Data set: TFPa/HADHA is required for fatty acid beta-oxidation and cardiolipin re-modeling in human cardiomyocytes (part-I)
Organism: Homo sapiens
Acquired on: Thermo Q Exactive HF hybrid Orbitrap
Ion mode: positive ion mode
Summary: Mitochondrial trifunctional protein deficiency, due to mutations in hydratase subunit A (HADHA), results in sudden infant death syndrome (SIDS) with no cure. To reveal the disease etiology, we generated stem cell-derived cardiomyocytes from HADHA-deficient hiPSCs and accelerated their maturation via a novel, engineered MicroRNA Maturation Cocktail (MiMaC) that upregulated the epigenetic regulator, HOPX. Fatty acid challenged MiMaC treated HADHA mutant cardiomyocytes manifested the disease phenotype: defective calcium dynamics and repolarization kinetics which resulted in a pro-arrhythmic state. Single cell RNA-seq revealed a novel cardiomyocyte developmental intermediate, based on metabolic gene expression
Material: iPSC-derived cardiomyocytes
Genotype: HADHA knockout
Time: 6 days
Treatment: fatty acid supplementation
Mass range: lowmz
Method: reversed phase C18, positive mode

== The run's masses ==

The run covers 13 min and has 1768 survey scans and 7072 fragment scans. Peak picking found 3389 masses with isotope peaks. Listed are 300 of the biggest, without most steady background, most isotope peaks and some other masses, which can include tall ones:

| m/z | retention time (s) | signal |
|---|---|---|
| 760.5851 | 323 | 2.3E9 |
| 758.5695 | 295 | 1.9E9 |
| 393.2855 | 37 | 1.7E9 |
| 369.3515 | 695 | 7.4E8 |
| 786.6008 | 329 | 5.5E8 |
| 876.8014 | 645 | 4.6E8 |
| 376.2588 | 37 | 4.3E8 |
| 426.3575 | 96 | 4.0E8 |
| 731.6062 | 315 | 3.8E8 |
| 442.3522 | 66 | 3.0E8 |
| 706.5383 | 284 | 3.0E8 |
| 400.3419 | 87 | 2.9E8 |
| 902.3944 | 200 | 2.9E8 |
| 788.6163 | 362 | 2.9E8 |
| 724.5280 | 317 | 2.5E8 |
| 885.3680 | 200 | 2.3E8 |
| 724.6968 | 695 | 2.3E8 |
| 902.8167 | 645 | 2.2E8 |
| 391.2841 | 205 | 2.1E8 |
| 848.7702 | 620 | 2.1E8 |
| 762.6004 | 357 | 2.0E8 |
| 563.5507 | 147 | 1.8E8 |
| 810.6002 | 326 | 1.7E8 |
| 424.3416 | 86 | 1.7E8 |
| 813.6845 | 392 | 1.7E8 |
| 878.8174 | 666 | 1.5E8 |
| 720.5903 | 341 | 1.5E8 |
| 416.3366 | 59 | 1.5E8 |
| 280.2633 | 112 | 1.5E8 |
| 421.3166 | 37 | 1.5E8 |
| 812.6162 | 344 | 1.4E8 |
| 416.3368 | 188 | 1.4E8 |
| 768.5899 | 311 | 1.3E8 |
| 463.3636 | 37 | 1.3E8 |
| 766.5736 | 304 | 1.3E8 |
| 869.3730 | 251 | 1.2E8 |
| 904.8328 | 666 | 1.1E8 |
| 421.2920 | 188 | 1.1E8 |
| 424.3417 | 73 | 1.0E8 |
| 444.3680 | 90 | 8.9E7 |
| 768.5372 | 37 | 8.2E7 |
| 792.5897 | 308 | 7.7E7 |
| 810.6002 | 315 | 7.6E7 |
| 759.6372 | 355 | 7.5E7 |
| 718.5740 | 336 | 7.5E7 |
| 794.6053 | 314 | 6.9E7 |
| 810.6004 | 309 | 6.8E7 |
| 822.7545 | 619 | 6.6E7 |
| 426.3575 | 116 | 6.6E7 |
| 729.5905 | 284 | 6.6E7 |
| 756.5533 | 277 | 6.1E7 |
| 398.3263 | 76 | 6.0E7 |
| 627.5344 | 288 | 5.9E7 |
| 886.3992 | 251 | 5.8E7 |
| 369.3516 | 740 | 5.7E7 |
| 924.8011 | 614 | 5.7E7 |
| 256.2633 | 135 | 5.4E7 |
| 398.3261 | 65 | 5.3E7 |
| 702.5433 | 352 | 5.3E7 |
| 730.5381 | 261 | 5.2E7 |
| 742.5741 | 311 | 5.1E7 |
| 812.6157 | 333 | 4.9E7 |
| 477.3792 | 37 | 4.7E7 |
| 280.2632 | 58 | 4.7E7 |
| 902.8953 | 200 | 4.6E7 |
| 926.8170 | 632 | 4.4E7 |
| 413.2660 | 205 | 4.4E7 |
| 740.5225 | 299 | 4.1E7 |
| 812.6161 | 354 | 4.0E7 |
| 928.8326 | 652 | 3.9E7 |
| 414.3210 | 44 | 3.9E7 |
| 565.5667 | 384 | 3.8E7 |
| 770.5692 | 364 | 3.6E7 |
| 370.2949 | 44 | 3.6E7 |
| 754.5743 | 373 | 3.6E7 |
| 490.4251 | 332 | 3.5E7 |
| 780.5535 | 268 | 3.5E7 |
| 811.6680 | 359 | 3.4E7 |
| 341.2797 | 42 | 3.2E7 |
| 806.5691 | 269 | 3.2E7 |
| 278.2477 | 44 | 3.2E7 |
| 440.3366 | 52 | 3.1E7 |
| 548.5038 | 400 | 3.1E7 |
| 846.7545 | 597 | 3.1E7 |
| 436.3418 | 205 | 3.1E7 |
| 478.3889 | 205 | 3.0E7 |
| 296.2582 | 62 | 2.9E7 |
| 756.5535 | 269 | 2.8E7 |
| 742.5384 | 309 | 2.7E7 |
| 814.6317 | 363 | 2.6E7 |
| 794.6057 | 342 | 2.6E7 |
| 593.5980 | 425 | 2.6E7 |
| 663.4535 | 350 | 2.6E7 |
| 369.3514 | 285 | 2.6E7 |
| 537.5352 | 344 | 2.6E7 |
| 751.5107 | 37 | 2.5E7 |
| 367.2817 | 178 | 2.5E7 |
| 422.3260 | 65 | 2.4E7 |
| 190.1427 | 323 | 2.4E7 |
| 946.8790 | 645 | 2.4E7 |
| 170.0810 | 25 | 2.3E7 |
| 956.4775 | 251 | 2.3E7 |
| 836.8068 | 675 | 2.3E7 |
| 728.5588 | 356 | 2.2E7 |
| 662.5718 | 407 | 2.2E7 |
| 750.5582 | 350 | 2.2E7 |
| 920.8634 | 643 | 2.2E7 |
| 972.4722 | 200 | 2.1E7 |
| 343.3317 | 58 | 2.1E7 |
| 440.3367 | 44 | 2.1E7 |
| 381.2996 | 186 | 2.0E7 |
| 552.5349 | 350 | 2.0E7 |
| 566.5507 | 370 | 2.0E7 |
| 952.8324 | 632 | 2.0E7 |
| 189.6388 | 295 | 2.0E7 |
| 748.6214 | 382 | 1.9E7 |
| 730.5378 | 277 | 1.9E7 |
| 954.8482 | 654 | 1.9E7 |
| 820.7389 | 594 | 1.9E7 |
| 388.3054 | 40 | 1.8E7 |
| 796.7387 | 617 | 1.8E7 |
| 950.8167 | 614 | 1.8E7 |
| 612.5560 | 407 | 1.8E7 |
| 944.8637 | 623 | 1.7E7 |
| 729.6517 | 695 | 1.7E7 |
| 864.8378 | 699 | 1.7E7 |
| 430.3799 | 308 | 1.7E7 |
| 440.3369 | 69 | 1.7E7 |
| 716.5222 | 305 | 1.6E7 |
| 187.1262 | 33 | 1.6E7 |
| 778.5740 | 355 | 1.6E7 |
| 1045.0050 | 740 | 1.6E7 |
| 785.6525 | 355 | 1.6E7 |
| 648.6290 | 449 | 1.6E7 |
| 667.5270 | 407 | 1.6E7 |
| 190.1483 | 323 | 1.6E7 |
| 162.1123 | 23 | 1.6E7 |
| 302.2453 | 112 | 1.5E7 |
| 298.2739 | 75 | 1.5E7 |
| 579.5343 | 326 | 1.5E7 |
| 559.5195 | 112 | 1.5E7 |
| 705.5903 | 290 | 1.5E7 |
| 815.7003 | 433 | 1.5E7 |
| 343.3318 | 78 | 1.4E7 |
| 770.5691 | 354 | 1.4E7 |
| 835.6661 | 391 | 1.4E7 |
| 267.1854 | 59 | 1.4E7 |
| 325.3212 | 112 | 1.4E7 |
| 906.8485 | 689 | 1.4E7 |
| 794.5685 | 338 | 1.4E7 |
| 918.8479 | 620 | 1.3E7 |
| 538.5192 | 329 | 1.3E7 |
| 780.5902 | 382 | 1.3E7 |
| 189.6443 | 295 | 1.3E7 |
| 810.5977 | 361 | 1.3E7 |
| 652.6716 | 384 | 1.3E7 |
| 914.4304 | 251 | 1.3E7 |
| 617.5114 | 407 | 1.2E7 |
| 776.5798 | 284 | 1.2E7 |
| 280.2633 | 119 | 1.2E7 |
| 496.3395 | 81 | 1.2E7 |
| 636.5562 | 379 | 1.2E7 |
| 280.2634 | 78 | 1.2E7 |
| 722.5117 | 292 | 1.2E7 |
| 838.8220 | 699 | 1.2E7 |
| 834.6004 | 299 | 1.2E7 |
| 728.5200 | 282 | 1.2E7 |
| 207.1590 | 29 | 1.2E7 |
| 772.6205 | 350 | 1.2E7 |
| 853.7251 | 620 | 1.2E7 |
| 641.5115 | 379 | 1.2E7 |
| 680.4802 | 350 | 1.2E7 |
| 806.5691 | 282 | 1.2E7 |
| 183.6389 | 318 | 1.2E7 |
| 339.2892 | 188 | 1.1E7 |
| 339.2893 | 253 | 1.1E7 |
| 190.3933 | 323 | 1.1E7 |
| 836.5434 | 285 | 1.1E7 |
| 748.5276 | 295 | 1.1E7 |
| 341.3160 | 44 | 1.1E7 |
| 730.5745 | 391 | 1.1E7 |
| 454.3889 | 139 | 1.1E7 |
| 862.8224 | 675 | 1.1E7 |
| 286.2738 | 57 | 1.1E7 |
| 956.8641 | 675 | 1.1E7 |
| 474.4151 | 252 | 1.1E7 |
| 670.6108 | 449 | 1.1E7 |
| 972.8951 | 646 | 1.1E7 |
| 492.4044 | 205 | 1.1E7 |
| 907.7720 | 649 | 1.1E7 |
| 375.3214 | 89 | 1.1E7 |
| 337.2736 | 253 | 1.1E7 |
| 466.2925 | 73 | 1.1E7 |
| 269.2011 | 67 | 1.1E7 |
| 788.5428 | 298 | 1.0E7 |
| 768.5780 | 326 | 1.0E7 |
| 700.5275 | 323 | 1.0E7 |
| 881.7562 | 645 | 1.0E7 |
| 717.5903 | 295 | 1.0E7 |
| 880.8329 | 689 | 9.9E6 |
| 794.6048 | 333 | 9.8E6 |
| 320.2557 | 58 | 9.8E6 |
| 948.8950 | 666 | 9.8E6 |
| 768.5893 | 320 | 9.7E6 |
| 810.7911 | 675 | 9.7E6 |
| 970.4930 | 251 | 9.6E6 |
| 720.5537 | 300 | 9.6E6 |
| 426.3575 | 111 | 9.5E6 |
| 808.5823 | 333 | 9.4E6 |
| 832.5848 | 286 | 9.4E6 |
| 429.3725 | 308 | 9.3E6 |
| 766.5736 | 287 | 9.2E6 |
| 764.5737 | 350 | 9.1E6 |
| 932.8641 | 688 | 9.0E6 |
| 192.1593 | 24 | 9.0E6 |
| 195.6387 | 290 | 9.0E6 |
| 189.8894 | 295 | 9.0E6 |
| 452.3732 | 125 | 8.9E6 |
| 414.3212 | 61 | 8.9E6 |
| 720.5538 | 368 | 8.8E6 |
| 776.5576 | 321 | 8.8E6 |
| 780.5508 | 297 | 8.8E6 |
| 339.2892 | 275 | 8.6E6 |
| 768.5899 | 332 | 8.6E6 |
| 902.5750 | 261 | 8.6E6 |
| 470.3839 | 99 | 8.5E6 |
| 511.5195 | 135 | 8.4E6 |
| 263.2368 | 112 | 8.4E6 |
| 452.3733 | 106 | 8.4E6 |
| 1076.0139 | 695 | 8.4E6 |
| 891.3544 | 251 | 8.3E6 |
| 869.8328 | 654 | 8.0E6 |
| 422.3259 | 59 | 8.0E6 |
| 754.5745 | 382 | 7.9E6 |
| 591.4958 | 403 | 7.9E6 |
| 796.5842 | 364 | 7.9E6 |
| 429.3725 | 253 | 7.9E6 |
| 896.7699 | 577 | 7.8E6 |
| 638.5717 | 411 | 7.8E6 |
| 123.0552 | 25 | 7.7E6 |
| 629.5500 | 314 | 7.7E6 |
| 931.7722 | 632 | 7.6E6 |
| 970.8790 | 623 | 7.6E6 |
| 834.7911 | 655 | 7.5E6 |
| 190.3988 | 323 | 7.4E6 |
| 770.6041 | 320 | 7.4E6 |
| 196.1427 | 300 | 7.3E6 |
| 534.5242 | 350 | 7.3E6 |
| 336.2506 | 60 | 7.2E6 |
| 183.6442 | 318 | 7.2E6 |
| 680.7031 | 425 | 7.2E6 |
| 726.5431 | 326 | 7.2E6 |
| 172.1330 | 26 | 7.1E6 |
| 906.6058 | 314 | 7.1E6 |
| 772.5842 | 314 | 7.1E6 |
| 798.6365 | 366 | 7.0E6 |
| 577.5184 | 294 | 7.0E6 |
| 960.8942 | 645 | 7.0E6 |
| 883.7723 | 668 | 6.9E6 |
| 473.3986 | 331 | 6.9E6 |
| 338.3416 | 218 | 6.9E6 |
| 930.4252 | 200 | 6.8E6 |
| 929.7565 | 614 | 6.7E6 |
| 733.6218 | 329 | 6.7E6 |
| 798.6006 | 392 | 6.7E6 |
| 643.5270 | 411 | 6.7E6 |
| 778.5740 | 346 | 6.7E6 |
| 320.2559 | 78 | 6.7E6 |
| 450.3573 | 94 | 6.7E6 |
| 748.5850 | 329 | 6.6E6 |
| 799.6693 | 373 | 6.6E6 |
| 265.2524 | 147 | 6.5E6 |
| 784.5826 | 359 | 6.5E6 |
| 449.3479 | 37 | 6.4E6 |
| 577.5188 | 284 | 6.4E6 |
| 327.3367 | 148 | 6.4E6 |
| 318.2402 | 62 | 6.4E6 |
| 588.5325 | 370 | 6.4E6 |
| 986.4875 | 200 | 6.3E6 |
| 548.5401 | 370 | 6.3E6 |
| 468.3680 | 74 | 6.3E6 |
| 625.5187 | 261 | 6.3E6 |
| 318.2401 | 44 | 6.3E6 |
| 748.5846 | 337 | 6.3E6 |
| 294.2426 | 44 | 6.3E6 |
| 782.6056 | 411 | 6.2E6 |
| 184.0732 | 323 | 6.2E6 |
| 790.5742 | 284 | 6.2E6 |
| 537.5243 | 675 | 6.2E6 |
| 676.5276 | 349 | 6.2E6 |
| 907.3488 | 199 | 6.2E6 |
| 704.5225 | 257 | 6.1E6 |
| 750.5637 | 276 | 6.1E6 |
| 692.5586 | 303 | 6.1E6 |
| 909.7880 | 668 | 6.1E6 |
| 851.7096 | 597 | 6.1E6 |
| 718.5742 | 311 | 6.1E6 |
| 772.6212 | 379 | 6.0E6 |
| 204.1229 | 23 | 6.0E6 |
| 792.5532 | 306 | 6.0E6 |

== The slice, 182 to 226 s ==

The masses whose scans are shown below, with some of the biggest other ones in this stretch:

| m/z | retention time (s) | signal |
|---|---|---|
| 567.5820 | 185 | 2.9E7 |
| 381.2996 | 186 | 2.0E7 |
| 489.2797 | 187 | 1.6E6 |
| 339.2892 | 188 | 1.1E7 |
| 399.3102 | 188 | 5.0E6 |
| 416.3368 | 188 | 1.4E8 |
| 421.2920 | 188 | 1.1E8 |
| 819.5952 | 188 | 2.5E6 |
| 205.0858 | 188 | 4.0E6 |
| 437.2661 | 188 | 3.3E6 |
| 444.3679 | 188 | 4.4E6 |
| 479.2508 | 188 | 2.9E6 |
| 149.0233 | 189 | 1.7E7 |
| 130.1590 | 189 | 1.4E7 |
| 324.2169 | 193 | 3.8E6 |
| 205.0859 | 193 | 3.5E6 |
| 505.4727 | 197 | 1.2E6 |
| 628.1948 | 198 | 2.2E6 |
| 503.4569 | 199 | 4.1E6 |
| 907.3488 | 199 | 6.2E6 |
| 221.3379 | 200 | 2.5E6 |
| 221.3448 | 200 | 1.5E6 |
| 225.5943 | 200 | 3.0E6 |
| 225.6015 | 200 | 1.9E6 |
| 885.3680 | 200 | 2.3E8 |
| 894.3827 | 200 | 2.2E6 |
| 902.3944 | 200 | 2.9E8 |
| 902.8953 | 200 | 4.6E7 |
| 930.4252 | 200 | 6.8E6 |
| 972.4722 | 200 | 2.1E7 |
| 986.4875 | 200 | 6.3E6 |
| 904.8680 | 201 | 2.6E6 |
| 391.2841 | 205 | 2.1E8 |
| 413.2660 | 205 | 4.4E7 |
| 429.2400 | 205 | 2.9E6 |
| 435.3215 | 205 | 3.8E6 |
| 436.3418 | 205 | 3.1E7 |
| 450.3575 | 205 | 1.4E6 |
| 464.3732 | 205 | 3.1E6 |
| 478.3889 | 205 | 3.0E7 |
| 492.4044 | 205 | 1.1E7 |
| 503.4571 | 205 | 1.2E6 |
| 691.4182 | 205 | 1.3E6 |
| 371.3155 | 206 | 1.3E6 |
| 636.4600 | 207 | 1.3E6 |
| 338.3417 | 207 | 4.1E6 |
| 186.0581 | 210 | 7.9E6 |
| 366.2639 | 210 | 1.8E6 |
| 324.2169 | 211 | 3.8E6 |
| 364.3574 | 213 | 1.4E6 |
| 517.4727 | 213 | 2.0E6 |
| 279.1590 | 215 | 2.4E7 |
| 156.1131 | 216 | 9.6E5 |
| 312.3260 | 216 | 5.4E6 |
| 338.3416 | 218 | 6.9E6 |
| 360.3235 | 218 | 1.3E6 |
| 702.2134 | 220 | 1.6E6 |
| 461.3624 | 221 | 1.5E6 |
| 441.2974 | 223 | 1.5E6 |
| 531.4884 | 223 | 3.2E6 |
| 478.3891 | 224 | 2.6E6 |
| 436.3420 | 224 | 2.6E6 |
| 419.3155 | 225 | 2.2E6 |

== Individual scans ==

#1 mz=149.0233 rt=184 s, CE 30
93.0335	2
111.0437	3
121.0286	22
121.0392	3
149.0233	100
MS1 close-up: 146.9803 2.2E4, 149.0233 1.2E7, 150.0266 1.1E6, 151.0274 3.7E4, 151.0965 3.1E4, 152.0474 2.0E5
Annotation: Ion formula C8H5O3+; adduct and structure open. Confidence 1.00.
Peak formulas, by exact mass:
  m/z 149.0233 C8H5O3+ (precursor)
  m/z 121.0286 C7H5O2+
  m/z 93.0335 C6H5O+

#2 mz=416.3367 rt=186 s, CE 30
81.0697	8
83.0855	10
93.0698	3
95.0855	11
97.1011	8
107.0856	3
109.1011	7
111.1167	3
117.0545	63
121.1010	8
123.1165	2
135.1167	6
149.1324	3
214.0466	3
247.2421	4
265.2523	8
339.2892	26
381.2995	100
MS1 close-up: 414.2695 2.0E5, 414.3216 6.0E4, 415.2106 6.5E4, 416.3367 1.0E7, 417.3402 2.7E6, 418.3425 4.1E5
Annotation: Ion formula C23H46NO5+; adduct and structure open. Confidence 1.00.
Peak formulas, by exact mass:
  m/z 381.2995 C23H41O4+
  m/z 339.2892 C21H39O3+
  m/z 265.2523 C18H33O+
  m/z 135.1167 C10H15+
  m/z 121.1010 C9H13+
  m/z 117.0545 C5H9O3+
  m/z 109.1011 C8H13+
  m/z 97.1011 C7H13+
  m/z 95.0855 C7H11+
  m/z 83.0855 C6H11+
  m/z 81.0697 C6H9+

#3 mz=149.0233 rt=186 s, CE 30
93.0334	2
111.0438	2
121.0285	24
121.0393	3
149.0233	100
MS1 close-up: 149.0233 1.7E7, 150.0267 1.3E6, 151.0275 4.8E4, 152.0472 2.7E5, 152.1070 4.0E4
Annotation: Ion formula C8H5O3+; adduct and structure open. Confidence 1.00.
Peak formulas, by exact mass:
  m/z 149.0233 C8H5O3+ (precursor)
  m/z 121.0285 C7H5O2+
  m/z 93.0334 C6H5O+

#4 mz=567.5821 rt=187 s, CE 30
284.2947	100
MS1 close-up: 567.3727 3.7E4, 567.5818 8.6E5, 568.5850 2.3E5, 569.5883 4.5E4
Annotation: Ion formula C36H75N2O2+; adduct and structure open. Confidence 0.91.
Peak formulas, by exact mass:
  m/z 284.2947 C18H38NO+

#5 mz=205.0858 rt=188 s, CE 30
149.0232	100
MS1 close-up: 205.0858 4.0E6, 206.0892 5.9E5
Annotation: Ion formula C12H13O3+; adduct and structure open. Confidence 0.99.
Peak formulas, by exact mass:
  m/z 149.0232 C8H5O3+

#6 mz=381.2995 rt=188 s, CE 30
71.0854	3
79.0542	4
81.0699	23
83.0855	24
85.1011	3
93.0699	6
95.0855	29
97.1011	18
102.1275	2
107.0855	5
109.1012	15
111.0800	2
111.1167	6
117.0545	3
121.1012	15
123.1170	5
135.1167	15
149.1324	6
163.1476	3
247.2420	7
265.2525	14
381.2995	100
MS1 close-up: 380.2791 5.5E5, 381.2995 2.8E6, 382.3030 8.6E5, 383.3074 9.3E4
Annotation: Elutes with scan 2, and together they fit one molecule, C23H42O5, as [M+NH4]+ there and [M+H-H2O]+ here. That would make the ion C23H41O4+.
Peak formulas, by exact mass:
  m/z 381.2995 C23H41O4+ (precursor)
  m/z 265.2525 C18H33O+
  m/z 247.2420 C18H31+
  m/z 163.1476 C12H19+
  m/z 149.1324 C11H17+
  m/z 135.1167 C10H15+
  m/z 123.1170 C9H15+
  m/z 121.1012 C9H13+
  m/z 117.0545 C5H9O3+
  m/z 111.1167 C8H15+
  m/z 111.0800 C7H11O+
  m/z 109.1012 C8H13+
  m/z 107.0855 C8H11+
  m/z 97.1011 C7H13+
  m/z 95.0855 C7H11+
  m/z 93.0699 C7H9+
  m/z 85.1011 C6H13+
  m/z 83.0855 C6H11+
  m/z 81.0699 C6H9+
  m/z 79.0542 C6H7+
  m/z 71.0854 C5H11+

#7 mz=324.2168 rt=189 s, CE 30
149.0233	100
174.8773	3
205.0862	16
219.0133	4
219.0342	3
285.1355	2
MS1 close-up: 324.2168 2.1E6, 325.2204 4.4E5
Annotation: Ion formula C18H30NO4+; adduct and structure open. Confidence 0.96. Class: Benzene and substituted derivatives.
Peak formulas, by exact mass:
  m/z 149.0233 C8H5O3+

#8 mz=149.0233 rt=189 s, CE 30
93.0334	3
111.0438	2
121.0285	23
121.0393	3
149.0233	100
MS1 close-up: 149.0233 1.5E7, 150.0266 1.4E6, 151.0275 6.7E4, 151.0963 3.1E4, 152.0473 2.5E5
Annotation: Ion formula C8H5O3+; adduct and structure open. Confidence 1.00.
Peak formulas, by exact mass:
  m/z 149.0233 C8H5O3+ (precursor)
  m/z 121.0285 C7H5O2+
  m/z 93.0334 C6H5O+

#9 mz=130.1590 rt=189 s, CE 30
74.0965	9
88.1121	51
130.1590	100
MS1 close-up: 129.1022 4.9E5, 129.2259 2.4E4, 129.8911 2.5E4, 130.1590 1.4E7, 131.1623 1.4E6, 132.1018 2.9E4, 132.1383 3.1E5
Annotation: Ion formula C8H20N+; adduct and structure open. Confidence 1.00.
Peak formulas, by exact mass:
  m/z 130.1590 C8H20N+ (precursor)
  m/z 88.1121 C5H14N+
  m/z 74.0965 C4H12N+

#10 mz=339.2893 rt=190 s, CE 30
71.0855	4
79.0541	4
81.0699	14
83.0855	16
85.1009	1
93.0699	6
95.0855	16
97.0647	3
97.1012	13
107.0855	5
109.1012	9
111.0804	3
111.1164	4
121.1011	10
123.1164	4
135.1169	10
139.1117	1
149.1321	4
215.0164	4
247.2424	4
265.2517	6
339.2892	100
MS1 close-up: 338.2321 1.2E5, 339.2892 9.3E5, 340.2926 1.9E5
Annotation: Comes out with scan 2, whose fragments include this mass, so it may be a piece broken off in the ion source. Going by this scan only: Ion formula C21H39O3+; adduct and structure open. Possibly formed in the source. Confidence 1.00.
Peak formulas, by exact mass:
  m/z 339.2892 C21H39O3+ (precursor)
  m/z 265.2517 C18H33O+
  m/z 247.2424 C18H31+
  m/z 149.1321 C11H17+
  m/z 139.1117 C9H15O+
  m/z 135.1169 C10H15+
  m/z 123.1164 C9H15+
  m/z 121.1011 C9H13+
  m/z 111.1164 C8H15+
  m/z 111.0804 C7H11O+
  m/z 109.1012 C8H13+
  m/z 107.0855 C8H11+
  m/z 97.1012 C7H13+
  m/z 97.0647 C6H9O+
  m/z 95.0855 C7H11+
  m/z 93.0699 C7H9+
  m/z 85.1009 C6H13+
  m/z 83.0855 C6H11+
  m/z 81.0699 C6H9+
  m/z 79.0541 C6H7+
  m/z 71.0855 C5H11+

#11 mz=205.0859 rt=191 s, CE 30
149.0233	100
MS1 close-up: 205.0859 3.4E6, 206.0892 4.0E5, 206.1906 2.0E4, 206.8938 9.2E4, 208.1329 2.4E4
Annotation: Ion formula C12H13O3+; adduct and structure open. Confidence 0.99.
Peak formulas, by exact mass:
  m/z 149.0233 C8H5O3+

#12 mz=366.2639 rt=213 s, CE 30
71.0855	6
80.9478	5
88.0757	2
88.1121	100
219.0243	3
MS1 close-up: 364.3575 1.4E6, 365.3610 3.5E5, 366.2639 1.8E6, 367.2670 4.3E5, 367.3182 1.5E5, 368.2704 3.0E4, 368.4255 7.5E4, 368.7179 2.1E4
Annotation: Best ion formula, uncertain: C21H36NO4+. Confidence 0.74.
Peak formulas, by exact mass:
  m/z 88.1121 C5H14N+
  m/z 71.0855 C5H11+

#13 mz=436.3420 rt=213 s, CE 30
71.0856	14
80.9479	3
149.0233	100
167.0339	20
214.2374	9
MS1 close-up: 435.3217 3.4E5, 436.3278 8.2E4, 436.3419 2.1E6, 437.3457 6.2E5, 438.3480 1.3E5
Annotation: C26H46NO4+; most likely C26H42O4 as [M+NH4]+. No structure assigned. Confidence 0.93. Class: Benzene and substituted derivatives.
Possible structures for C26H42O4 [M+NH4]+ (probability):
  Dinonyl phthalate, CCCCCCCCCOC(=O)c1ccccc1C(=O)OCCCCCCCCC 11%
  Octyl decyl phthalate, CCCCCCCCCCOC(=O)c1ccccc1C(=O)OCCCCCCCC 5%
  1-O-heptyl 2-O-undecyl benzene-1,2-dicarboxylate, CCCCCCCCCCCOC(=O)c1ccccc1C(=O)OCCCCCCC 4%
  bis(2-ethylheptyl) benzene-1,2-dicarboxylate, CCCCCC(CC)COC(=O)c1ccccc1C(=O)OCC(CC)CCCCC 3%
  none of these 77%
Peak formulas, by exact mass:
  m/z 167.0339 C8H7O4+
  m/z 149.0233 C8H5O3+
  m/z 71.0856 C5H11+

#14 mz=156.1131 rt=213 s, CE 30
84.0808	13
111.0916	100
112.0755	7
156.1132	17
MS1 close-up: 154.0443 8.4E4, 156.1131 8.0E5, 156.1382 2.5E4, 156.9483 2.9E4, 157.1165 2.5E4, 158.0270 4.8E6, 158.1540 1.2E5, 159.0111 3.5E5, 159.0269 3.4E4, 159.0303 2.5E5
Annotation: C7H14N3O+; most likely C7H13N3O as [M+H]+. No structure assigned. Confidence 0.71. Class: Carboxylic acids and derivatives.
Peak formulas, by exact mass:
  m/z 156.1132 C7H14N3O+ (precursor)
  m/z 112.0755 C6H10NO+
  m/z 111.0916 C6H11N2+
  m/z 84.0808 C5H10N+

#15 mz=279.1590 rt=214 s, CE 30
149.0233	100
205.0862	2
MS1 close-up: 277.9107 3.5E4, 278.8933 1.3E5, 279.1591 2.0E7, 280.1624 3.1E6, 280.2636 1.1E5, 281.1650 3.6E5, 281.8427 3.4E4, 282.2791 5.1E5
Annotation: [M+H]+ of C16H22O4; a weak lead is Dibutyl phthalate, CCCCOC(=O)c1ccccc1C(=O)OCCCC or something close to it. Confidence 0.57.
Possible structures for C16H22O4 [M+H]+ (probability):
  Dibutyl phthalate, CCCCOC(=O)c1ccccc1C(=O)OCCCC 44%
  Diisobutyl phthalate, CC(C)COC(=O)c1ccccc1C(=O)OCC(C)C 6%
  Octyl hydrogen phthalate, CCCCCCCCOC(=O)c1ccccc1C(=O)O 5%
  none of these 45%
Peak formulas, by exact mass:
  m/z 149.0233 C8H5O3+

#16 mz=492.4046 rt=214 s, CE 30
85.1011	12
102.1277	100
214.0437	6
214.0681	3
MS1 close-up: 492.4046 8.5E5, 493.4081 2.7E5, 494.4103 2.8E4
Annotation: Best ion formula, uncertain: C30H54NO4+. Confidence 0.50.
Peak formulas, by exact mass:
  m/z 102.1277 C6H16N+
  m/z 85.1011 C6H13+

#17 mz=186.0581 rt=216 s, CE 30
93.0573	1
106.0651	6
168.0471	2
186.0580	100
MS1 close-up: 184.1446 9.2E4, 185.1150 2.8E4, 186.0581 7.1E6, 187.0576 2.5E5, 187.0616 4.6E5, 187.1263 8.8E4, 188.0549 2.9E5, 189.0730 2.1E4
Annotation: Best ion formula, uncertain: C8H12NO2S+. This spectrum alone may not be enough to confirm it. Confidence 0.82.
Peak formulas, by exact mass:
  m/z 186.0580 C8H12NO2S+ (precursor)
  m/z 168.0471 C8H10NOS+
  m/z 106.0651 C7H8N+
  m/z 93.0573 C6H7N+•

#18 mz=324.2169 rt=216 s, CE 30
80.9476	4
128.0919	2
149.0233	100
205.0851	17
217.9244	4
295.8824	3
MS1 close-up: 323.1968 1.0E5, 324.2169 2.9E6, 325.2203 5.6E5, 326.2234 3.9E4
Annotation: C18H30NO4+; most likely C18H26O4 as [M+NH4]+. No structure assigned. Confidence 0.98. Class: Benzene and substituted derivatives.
Possible structures for C18H26O4 [M+NH4]+ (probability):
  1-O-butyl 2-O-hexyl benzene-1,2-dicarboxylate, CCCCCCOC(=O)c1ccccc1C(=O)OCCCC 12%
  none of these 88%
Peak formulas, by exact mass:
  m/z 149.0233 C8H5O3+

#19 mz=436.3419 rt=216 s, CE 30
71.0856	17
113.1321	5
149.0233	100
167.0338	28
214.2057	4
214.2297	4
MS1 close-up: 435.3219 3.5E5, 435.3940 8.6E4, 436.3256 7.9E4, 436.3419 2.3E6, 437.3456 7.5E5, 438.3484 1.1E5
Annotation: C26H46NO4+; most likely C26H42O4 as [M+NH4]+. No structure assigned. Confidence 0.93. Class: Benzene and substituted derivatives.
Possible structures for C26H42O4 [M+NH4]+ (probability):
  Dinonyl phthalate, CCCCCCCCCOC(=O)c1ccccc1C(=O)OCCCCCCCCC 11%
  Octyl decyl phthalate, CCCCCCCCCCOC(=O)c1ccccc1C(=O)OCCCCCCCC 5%
  1-O-heptyl 2-O-undecyl benzene-1,2-dicarboxylate, CCCCCCCCCCCOC(=O)c1ccccc1C(=O)OCCCCCCC 4%
  bis(2-ethylheptyl) benzene-1,2-dicarboxylate, CCCCCC(CC)COC(=O)c1ccccc1C(=O)OCC(CC)CCCCC 3%
  none of these 77%
Peak formulas, by exact mass:
  m/z 167.0338 C8H7O4+
  m/z 149.0233 C8H5O3+
  m/z 113.1321 C8H17+
  m/z 71.0856 C5H11+

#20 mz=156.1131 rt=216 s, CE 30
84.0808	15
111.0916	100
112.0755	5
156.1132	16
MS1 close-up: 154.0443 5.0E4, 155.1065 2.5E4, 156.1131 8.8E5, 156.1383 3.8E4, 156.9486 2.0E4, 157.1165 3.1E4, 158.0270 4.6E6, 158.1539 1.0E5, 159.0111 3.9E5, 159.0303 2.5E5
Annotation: C7H14N3O+; most likely C7H13N3O as [M+H]+. No structure assigned. Confidence 0.71. Class: Carboxylic acids and derivatives.
Peak formulas, by exact mass:
  m/z 156.1132 C7H14N3O+ (precursor)
  m/z 112.0755 C6H10NO+
  m/z 111.0916 C6H11N2+
  m/z 84.0808 C5H10N+

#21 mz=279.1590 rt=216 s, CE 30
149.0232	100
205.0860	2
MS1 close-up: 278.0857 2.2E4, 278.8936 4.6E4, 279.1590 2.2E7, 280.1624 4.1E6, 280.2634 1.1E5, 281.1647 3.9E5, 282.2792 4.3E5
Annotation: [M+H]+ of C16H22O4; a weak lead is Dibutyl phthalate, CCCCOC(=O)c1ccccc1C(=O)OCCCC or something close to it. Confidence 0.59. Class: Benzene and substituted derivatives.
Possible structures for C16H22O4 [M+H]+ (probability):
  Dibutyl phthalate, CCCCOC(=O)c1ccccc1C(=O)OCCCC 44%
  Diisobutyl phthalate, CC(C)COC(=O)c1ccccc1C(=O)OCC(C)C 6%
  Octyl hydrogen phthalate, CCCCCCCCOC(=O)c1ccccc1C(=O)O 5%
  none of these 45%
Peak formulas, by exact mass:
  m/z 149.0232 C8H5O3+

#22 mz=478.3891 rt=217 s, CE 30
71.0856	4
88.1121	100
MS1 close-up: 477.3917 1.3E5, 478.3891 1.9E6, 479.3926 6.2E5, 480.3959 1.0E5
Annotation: Best ion formula, uncertain: C29H52NO4+. Confidence 0.81.
Peak formulas, by exact mass:
  m/z 88.1121 C5H14N+

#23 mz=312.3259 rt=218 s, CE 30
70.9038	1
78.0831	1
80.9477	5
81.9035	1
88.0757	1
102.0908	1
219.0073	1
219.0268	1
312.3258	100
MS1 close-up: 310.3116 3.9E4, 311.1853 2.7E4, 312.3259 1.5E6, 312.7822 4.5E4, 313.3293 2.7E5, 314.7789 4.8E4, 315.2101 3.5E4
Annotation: Ion formula C20H42NO+; adduct and structure open. This scan alone may not settle the call.

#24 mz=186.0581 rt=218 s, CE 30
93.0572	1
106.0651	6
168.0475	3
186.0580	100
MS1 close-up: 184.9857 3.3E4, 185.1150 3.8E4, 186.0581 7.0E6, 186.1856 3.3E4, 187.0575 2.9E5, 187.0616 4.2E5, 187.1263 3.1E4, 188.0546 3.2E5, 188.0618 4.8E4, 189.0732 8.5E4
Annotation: Best ion formula, uncertain: C8H12NO2S+. This spectrum alone may not be enough to confirm it. Confidence 0.77.
Peak formulas, by exact mass:
  m/z 186.0580 C8H12NO2S+ (precursor)
  m/z 168.0475 C8H10NOS+
  m/z 106.0651 C7H8N+
  m/z 93.0572 C6H7N+•

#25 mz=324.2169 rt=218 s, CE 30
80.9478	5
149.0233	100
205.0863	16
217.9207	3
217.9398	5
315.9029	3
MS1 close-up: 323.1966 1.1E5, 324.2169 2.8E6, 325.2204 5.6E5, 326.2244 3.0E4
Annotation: C18H30NO4+; most likely C18H26O4 as [M+NH4]+. No structure assigned. Confidence 0.98.
Possible structures for C18H26O4 [M+NH4]+ (probability):
  1-O-butyl 2-O-hexyl benzene-1,2-dicarboxylate, CCCCCCOC(=O)c1ccccc1C(=O)OCCCC 12%
  none of these 88%
Peak formulas, by exact mass:
  m/z 149.0233 C8H5O3+

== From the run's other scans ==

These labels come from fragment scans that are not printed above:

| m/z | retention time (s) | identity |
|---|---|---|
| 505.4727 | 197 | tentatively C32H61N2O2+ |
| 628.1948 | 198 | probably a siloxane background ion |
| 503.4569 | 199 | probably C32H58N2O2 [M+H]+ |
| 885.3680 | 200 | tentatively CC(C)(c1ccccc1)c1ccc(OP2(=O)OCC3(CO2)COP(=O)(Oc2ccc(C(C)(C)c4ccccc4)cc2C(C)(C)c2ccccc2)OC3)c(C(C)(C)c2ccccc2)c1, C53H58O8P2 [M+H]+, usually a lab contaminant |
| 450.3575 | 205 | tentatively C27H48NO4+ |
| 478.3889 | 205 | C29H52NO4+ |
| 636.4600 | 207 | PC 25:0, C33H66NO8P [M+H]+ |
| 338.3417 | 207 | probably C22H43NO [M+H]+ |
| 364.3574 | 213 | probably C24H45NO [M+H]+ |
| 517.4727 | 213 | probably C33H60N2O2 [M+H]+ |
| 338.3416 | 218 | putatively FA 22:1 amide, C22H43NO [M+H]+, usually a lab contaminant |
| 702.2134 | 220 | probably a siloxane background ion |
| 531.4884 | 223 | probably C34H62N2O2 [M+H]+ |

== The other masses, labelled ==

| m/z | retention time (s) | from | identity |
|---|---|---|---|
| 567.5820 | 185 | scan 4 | C36H75N2O2+ |
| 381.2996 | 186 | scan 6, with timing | probably [M+H-H2O]+ of the molecule that gives 416.3368 (C23H42O5) |
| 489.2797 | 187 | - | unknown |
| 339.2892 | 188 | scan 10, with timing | C21H39O3+, probably an in-source fragment of the molecule that gives 416.3368 (C23H42O5) |
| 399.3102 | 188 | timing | probably [M+H]+ of the molecule that gives 416.3368 (C23H42O5) |
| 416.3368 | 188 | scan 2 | C23H46NO5+, which with 399.3102, 421.2920, 437.2661, 381.2996, 819.5952 and 339.2892 fits [M+NH4]+ of C23H42O5 |
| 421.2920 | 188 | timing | probably [M+Na]+ of the molecule that gives 416.3368 (C23H42O5) |
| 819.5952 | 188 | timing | probably [2M+Na]+ of the molecule that gives 416.3368 (C23H42O5) |
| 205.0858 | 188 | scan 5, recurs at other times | C12H13O3+ (perhaps background, or a peak's tail) |
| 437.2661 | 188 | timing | probably [M+K]+ of the molecule that gives 416.3368 (C23H42O5) |
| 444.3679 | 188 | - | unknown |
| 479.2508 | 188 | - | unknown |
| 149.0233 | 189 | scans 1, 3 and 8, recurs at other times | C8H5O3+ (perhaps background, or a peak's tail) |
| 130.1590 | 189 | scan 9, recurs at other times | C8H20N+ (perhaps background, or a peak's tail) |
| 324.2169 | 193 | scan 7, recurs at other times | C18H30NO4+ (perhaps background, or a peak's tail) |
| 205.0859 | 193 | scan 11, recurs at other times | C12H13O3+ (perhaps background, or a peak's tail) |
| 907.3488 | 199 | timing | probably [M+Na]+ of the molecule that gives 885.3680 (C53H58O8P2), usually a lab contaminant |
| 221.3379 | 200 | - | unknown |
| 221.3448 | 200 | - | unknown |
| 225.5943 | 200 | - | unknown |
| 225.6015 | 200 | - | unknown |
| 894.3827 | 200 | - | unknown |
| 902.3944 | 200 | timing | probably [M+NH4]+ of the molecule that gives 885.3680 (C53H58O8P2), usually a lab contaminant |
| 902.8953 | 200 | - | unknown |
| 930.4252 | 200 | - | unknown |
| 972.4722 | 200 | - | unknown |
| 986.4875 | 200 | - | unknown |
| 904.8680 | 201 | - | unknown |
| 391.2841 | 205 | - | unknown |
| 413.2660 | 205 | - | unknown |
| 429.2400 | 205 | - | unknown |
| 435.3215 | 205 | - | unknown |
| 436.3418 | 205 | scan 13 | probably C26H42O4 [M+NH4]+ |
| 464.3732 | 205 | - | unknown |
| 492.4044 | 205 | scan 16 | tentatively C30H54NO4+ |
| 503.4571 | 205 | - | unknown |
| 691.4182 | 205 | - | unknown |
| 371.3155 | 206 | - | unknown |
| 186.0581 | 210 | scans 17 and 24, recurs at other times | tentatively C8H12NO2S+ (perhaps background, or a peak's tail) |
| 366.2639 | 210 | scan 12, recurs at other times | tentatively C21H36NO4+ (perhaps background, or a peak's tail) |
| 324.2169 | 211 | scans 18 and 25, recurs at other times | probably C18H26O4 [M+NH4]+ (perhaps background, or a peak's tail) |
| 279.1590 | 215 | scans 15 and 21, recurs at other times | tentatively Dibutyl phthalate or an isomer, C16H22O4 [M+H]+, usually a lab contaminant (perhaps background, or a peak's tail) |
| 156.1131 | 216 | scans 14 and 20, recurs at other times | probably C7H13N3O [M+H]+ (perhaps background, or a peak's tail) |
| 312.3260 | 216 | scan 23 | probably C20H42NO+ |
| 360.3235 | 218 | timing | probably [M+Na]+ of the molecule that gives 338.3416 (putatively FA 22:1 amide), usually a lab contaminant |
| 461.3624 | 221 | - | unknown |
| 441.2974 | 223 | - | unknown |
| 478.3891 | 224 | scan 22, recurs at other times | tentatively C29H52NO4+ (perhaps background, or a peak's tail) |
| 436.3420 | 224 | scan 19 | probably C26H42O4 [M+NH4]+ |
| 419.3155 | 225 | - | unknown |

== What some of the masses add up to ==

- At 188 s, 7 masses probably come from one molecule, C23H42O5: 416.3368 [M+NH4]+, 399.3102 [M+H]+, 421.2920 [M+Na]+, 437.2661 [M+K]+, 381.2996 [M+H-H2O]+, 819.5952 [2M+Na]+ and 339.2892 fragment.
- At 200 s, 3 masses probably come from one molecule, tentatively CC(C)(c1ccccc1)c1ccc(OP2(=O)OCC3(CO2)COP(=O)(Oc2ccc(C(C)(C)c4ccccc4)cc2C(C)(C)c2ccccc2)OC3)c(C(C)(C)c2ccccc2)c1 (C53H58O8P2), usually a lab contaminant: 885.3680 [M+H]+, 907.3488 [M+Na]+ and 902.3944 [M+NH4]+.
- At 218 s, 2 masses probably come from one molecule, putatively FA 22:1 amide (C22H43NO), usually a lab contaminant: 338.3416 [M+H]+ and 360.3235 [M+Na]+.